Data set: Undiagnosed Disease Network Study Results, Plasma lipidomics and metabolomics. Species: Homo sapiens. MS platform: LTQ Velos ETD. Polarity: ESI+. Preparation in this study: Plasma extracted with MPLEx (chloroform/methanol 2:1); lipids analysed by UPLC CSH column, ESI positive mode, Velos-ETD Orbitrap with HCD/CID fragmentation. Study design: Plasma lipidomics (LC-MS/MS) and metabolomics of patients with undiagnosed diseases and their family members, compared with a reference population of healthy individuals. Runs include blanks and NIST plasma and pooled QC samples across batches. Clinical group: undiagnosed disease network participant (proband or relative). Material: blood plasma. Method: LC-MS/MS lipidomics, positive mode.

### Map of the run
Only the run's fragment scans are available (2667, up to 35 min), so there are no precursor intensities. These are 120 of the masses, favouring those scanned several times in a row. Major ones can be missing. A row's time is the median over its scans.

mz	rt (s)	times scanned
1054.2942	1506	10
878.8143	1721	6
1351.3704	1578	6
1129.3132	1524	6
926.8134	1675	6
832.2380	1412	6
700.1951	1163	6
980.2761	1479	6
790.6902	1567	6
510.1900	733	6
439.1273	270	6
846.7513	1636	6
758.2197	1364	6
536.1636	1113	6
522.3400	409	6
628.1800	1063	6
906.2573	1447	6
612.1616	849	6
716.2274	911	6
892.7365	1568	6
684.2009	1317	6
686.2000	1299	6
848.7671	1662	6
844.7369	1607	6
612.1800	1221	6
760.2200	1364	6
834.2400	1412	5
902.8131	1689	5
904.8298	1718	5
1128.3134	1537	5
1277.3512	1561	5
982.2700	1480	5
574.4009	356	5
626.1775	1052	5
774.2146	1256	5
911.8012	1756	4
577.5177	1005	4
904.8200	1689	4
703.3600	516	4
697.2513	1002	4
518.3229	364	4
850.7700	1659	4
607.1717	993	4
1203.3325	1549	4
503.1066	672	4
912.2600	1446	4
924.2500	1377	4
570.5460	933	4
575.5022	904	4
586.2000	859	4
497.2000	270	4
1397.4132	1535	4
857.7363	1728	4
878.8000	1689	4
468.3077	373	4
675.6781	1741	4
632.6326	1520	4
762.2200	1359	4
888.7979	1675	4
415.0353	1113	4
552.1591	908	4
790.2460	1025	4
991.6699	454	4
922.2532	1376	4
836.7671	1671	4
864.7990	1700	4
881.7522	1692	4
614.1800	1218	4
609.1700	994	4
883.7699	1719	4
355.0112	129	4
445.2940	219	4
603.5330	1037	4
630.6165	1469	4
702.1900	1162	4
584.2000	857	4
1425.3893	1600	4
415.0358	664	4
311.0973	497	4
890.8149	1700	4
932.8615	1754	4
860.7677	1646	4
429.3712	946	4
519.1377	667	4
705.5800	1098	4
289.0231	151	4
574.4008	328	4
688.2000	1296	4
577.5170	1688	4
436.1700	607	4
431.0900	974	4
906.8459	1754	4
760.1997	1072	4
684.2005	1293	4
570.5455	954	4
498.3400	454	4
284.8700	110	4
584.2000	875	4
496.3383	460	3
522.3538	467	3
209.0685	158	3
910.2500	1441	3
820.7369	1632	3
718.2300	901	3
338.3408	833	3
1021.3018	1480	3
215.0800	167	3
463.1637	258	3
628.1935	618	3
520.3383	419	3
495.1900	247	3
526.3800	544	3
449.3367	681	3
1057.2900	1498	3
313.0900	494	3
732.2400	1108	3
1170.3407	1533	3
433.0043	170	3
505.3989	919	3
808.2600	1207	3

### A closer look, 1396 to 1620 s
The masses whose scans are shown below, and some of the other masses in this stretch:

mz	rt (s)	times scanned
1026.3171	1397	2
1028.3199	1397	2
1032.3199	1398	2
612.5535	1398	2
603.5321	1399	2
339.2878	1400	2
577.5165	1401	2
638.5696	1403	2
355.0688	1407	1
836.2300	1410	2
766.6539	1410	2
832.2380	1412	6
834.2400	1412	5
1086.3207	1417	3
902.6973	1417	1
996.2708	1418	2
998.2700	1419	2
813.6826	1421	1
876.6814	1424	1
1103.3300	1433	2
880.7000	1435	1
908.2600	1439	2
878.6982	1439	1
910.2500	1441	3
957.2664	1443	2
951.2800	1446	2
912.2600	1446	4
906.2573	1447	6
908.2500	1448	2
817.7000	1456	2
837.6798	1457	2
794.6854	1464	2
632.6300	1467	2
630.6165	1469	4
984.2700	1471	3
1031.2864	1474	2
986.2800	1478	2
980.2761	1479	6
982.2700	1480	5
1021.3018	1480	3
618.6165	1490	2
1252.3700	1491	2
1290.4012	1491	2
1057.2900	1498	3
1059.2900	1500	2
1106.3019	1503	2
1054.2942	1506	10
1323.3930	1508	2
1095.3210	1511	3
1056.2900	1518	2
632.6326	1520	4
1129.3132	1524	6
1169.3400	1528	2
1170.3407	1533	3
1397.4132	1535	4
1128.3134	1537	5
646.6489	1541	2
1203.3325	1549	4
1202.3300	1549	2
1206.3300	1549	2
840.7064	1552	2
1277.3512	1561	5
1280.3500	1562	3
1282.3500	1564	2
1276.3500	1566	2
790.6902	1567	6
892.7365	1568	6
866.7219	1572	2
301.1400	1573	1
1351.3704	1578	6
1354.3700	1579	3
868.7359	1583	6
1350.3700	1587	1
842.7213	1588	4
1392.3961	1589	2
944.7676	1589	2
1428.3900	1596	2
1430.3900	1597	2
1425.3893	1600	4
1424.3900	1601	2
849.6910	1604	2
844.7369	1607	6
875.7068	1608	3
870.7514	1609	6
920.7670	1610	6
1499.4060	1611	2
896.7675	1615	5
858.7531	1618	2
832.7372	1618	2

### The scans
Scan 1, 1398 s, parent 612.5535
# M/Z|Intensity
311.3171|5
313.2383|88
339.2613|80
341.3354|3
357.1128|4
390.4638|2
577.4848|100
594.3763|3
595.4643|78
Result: Tentative composition C37H74NO5+. Some main peaks are unassigned, so the spectrum may be mixed.

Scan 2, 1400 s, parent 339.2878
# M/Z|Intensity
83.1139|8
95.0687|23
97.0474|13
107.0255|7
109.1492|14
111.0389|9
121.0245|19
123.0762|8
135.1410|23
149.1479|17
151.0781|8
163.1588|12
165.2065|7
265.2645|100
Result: Tentative composition C21H39O3+. This scan alone may not settle the call. Some main peaks are unassigned, so the spectrum may be mixed.

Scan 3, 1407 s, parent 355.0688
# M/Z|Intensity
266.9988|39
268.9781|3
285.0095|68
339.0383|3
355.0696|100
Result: Reads as siloxane background ion.

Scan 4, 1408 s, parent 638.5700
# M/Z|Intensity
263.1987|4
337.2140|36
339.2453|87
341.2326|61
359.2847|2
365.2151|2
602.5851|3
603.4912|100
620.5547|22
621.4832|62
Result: Tentative composition C39H76NO5+. Some main peaks are unassigned, so the spectrum may be mixed.

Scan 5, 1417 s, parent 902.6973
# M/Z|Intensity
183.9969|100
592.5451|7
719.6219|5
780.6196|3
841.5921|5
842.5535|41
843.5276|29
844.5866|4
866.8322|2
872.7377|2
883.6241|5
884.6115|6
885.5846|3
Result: Tentative composition C54H97NO7P+. This scan alone may not settle the call. Some main peaks are unassigned, so the spectrum may be mixed.

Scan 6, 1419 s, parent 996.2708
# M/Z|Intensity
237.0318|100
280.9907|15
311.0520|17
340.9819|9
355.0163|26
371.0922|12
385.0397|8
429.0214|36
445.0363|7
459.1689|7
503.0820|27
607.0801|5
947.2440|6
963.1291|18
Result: Reads as siloxane background ion. This scan alone may not settle the call.

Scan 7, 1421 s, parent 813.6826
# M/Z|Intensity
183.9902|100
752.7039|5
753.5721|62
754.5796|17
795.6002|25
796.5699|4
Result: Tentative composition C47H94N2O6P+. This scan alone may not settle the call. Some main peaks are unassigned, so the spectrum may be mixed.

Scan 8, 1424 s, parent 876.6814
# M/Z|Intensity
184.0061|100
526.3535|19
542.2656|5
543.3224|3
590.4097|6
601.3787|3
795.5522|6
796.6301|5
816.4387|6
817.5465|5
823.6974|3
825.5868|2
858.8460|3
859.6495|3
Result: Tentative composition C52H95NO7P+. This scan alone may not settle the call.

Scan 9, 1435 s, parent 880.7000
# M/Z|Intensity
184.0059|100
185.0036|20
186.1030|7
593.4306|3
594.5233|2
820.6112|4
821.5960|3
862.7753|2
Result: Tentative composition C52H97NO7P+. What was isolated is the M+2 isotope of that ion.

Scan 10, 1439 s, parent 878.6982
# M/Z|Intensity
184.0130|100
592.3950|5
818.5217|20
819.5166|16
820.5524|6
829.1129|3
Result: A weak lead: PC 44:3, C52H98NO8P, [M+H-H2O]+. This scan alone may not settle the call.

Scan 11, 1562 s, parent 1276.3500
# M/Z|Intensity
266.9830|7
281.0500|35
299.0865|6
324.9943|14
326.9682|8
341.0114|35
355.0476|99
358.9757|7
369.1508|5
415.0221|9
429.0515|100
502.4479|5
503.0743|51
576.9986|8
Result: Reads as siloxane background ion. This scan alone may not settle the call.

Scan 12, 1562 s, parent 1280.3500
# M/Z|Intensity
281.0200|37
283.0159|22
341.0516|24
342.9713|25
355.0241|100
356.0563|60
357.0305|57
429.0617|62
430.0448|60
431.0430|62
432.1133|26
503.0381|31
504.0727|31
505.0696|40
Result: Reads as siloxane background ion. This scan alone may not settle the call.

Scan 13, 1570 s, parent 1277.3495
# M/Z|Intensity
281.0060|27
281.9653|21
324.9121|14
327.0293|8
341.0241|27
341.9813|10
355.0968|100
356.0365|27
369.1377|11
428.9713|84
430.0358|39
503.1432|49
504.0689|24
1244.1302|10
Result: Reads as siloxane background ion. This scan alone may not settle the call.

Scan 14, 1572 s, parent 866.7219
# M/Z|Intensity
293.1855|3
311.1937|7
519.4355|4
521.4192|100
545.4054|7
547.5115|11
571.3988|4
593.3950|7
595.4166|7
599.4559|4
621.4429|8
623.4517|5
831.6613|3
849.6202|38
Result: Tentative composition C55H96NO6+.
Peak formulas, by exact mass: m/z 521.4192 C32H57O5+; m/z 547.5115 C39H65N+•

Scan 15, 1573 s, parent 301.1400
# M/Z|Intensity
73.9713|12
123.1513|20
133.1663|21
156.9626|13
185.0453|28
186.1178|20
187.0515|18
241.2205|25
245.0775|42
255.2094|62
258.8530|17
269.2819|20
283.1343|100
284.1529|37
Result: Tentative composition C16H22NaO4+. This scan alone may not settle the call.

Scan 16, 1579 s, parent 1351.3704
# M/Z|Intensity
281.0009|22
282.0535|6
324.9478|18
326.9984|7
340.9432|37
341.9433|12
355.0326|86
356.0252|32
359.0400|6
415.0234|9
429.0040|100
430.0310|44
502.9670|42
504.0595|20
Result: Reads as siloxane background ion. This scan alone may not settle the call.

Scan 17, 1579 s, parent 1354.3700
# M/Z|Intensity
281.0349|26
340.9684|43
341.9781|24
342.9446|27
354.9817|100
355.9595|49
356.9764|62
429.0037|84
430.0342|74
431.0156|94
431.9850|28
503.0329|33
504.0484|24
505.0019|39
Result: Reads as siloxane background ion. This scan alone may not settle the call.

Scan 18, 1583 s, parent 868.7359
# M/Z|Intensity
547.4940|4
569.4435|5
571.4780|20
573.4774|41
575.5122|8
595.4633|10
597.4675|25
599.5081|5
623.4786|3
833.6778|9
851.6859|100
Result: The ion is C55H98NO6+. This scan alone may not settle the call. Some main peaks are unassigned, so the spectrum may be mixed.

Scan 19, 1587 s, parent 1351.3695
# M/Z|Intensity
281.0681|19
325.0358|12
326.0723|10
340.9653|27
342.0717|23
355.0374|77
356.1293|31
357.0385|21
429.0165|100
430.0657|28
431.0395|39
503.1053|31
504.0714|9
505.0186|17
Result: Reads as siloxane background ion. This scan alone may not settle the call.

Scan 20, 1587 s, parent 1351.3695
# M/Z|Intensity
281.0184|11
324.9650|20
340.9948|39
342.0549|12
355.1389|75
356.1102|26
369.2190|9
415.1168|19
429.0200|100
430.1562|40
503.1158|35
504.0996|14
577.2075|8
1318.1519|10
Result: Reads as siloxane background ion. This scan alone may not settle the call.

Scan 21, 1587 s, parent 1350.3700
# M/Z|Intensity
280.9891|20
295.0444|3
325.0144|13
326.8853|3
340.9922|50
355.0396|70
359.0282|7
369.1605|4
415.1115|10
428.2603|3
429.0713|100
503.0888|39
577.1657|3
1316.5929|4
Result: Reads as siloxane background ion. This scan alone may not settle the call.

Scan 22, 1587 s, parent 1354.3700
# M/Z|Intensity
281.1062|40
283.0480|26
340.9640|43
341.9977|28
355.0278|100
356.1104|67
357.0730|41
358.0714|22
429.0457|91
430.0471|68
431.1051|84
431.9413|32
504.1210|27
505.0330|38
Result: Reads as siloxane background ion. This scan alone may not settle the call.

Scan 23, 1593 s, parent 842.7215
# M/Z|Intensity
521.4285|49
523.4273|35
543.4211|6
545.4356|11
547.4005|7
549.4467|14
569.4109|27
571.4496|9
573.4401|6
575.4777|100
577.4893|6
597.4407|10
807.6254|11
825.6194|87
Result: Tentative composition C53H96NO6+. Some main peaks are unassigned, so the spectrum may be mixed.

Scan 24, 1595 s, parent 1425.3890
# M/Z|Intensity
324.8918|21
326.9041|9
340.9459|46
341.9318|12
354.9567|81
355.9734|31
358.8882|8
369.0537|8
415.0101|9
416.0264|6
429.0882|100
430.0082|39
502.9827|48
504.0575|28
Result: Reads as siloxane background ion. This scan alone may not settle the call.

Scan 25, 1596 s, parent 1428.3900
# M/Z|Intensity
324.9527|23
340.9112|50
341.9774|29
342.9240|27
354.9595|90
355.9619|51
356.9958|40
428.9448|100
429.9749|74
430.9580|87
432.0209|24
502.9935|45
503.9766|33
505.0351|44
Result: Reads as siloxane background ion. This scan alone may not settle the call.

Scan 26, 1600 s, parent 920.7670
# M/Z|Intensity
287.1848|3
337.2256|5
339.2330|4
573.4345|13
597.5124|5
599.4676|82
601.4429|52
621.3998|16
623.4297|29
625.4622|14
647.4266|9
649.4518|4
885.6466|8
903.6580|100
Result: Tentative composition C59H102NO6+. Likely class: Glycerolipids.
Peak formulas, by exact mass: m/z 599.4676 C38H63O5+; m/z 601.4429 C37H61O6+; m/z 623.4297 C39H59O6+

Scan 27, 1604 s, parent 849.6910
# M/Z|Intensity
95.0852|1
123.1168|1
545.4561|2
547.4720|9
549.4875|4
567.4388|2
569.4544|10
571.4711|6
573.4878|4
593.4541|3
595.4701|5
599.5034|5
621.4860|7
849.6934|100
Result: Tentative composition C53H94NaO6+.
Peak formulas, by exact mass: m/z 95.0852 C7H11+; m/z 123.1168 C9H15+; m/z 545.4561 C35H61O4+; m/z 547.4720 C35H63O4+; m/z 549.4875 C35H65O4+; m/z 573.4878 C37H65O4+; m/z 593.4541 C37H62NaO4+; m/z 599.5034 C39H67O4+; m/z 621.4860 C39H66NaO4+; m/z 849.6934 precursor

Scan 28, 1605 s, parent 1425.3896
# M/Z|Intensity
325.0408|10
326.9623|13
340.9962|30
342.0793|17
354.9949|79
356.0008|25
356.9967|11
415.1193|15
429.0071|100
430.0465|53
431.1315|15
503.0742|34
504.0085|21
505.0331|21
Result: Reads as siloxane background ion. This scan alone may not settle the call.

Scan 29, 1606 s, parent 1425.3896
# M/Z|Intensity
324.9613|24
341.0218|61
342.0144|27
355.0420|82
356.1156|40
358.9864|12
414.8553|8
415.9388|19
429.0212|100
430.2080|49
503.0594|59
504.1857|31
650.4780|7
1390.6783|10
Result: Reads as siloxane background ion. This scan alone may not settle the call.

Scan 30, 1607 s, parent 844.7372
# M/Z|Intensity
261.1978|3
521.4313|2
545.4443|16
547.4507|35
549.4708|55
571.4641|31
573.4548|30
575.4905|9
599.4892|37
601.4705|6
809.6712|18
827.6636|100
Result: Tentative composition C53H98NO6+.

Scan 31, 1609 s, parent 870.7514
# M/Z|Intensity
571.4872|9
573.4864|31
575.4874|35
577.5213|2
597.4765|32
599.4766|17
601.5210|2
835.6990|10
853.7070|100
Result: Tentative composition C55H100NO6+.

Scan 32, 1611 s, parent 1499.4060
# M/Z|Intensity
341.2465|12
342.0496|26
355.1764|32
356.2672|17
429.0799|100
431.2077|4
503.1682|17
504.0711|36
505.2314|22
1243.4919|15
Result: Reads as siloxane background ion. This scan alone may not settle the call.

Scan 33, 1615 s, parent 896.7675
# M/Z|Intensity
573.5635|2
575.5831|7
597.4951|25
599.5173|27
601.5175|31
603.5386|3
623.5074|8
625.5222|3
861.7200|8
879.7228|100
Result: The ion is C57H102NO6+.

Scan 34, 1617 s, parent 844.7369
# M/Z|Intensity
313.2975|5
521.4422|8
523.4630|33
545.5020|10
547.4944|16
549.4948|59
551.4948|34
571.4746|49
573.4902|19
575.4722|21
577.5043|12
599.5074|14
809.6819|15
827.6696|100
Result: The ion is C53H98NO6+.

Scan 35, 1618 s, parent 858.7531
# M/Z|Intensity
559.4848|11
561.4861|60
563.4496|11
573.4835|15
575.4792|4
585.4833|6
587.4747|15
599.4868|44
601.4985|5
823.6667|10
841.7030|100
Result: The ion is C54H100NO6+. This scan alone may not settle the call.

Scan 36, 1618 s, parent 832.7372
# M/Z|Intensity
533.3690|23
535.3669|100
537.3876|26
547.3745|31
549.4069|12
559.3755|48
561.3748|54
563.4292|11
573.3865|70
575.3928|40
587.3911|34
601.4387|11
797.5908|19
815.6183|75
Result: Tentative composition C52H98NO6+. Some main peaks are unassigned, so the spectrum may be mixed.

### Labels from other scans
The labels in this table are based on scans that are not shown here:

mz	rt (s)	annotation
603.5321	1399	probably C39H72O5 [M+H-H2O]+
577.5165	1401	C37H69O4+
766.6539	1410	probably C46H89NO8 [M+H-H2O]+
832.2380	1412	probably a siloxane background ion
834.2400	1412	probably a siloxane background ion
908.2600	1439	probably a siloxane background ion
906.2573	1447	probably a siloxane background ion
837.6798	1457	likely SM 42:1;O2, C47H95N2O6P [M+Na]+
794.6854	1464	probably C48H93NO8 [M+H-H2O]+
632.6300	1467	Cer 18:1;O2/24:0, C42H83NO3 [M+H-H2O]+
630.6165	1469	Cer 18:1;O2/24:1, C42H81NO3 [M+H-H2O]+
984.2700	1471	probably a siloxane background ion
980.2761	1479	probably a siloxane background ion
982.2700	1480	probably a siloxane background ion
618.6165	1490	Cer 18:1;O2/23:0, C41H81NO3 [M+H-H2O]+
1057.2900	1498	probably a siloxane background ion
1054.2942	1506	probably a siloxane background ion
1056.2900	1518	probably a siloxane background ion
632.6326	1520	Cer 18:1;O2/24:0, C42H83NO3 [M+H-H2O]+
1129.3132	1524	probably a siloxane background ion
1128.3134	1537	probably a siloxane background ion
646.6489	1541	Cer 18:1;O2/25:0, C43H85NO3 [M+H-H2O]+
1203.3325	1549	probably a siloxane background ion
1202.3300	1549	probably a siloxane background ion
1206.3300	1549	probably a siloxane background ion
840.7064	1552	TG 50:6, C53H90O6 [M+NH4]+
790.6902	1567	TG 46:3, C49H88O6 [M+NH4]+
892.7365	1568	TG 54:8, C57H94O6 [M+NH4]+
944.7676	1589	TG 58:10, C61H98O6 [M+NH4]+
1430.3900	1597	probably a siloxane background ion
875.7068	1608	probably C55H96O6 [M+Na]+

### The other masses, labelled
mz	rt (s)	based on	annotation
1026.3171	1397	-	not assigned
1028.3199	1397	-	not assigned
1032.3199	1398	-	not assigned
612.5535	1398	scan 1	tentatively C37H74NO5+ (the spectrum may be mixed)
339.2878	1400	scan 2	tentatively C21H39O3+ (the spectrum may be mixed)
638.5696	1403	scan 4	tentatively C39H76NO5+ (the spectrum may be mixed)
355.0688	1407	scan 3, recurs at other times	probably a siloxane background ion (perhaps background, or a peak's tail)
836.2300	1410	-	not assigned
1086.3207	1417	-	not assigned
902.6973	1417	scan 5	tentatively C54H97NO7P+ (the spectrum may be mixed)
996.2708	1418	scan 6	probably a siloxane background ion
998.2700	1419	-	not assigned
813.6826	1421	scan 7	tentatively C47H94N2O6P+ (the spectrum may be mixed)
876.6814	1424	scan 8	tentatively C52H95NO7P+
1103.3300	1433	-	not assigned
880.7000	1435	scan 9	perhaps an isotope peak of C52H97NO7P+
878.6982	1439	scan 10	tentatively PC 44:3, C52H98NO8P [M+H-H2O]+
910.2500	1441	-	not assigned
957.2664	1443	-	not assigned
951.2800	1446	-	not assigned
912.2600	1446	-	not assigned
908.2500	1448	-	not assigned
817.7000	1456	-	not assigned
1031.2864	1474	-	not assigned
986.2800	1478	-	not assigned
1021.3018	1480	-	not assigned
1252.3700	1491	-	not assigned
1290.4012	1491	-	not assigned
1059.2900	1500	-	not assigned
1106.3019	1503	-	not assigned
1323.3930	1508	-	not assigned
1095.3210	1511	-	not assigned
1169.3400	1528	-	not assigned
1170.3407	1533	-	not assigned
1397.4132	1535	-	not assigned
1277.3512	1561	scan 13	probably a siloxane background ion
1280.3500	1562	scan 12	probably a siloxane background ion
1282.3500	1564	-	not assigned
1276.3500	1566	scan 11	probably a siloxane background ion
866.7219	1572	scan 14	tentatively C55H96NO6+
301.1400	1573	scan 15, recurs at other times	tentatively C16H22NaO4+ (perhaps background, or a peak's tail)
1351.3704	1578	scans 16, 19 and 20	probably a siloxane background ion
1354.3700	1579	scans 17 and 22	probably a siloxane background ion
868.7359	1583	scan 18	probably C55H98NO6+ (the spectrum may be mixed)
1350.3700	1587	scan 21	probably a siloxane background ion
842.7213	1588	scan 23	tentatively C53H96NO6+ (the spectrum may be mixed)
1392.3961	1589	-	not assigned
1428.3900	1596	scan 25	probably a siloxane background ion
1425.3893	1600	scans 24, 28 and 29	probably a siloxane background ion
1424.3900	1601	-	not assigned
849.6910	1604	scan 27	tentatively C53H94NaO6+
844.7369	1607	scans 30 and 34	tentatively C53H98NO6+
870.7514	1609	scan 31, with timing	probably [M+NH4]+ of the molecule that gives 875.7068 (C55H96O6)
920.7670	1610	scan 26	tentatively C59H102NO6+
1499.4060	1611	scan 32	probably a siloxane background ion
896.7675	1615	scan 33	probably C57H102NO6+
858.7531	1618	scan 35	probably C54H100NO6+
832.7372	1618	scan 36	tentatively C52H98NO6+ (the spectrum may be mixed)

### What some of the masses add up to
- At 1608 s, 2 masses probably come from one molecule, C55H96O6: 875.7068 [M+Na]+ and 870.7514 [M+NH4]+.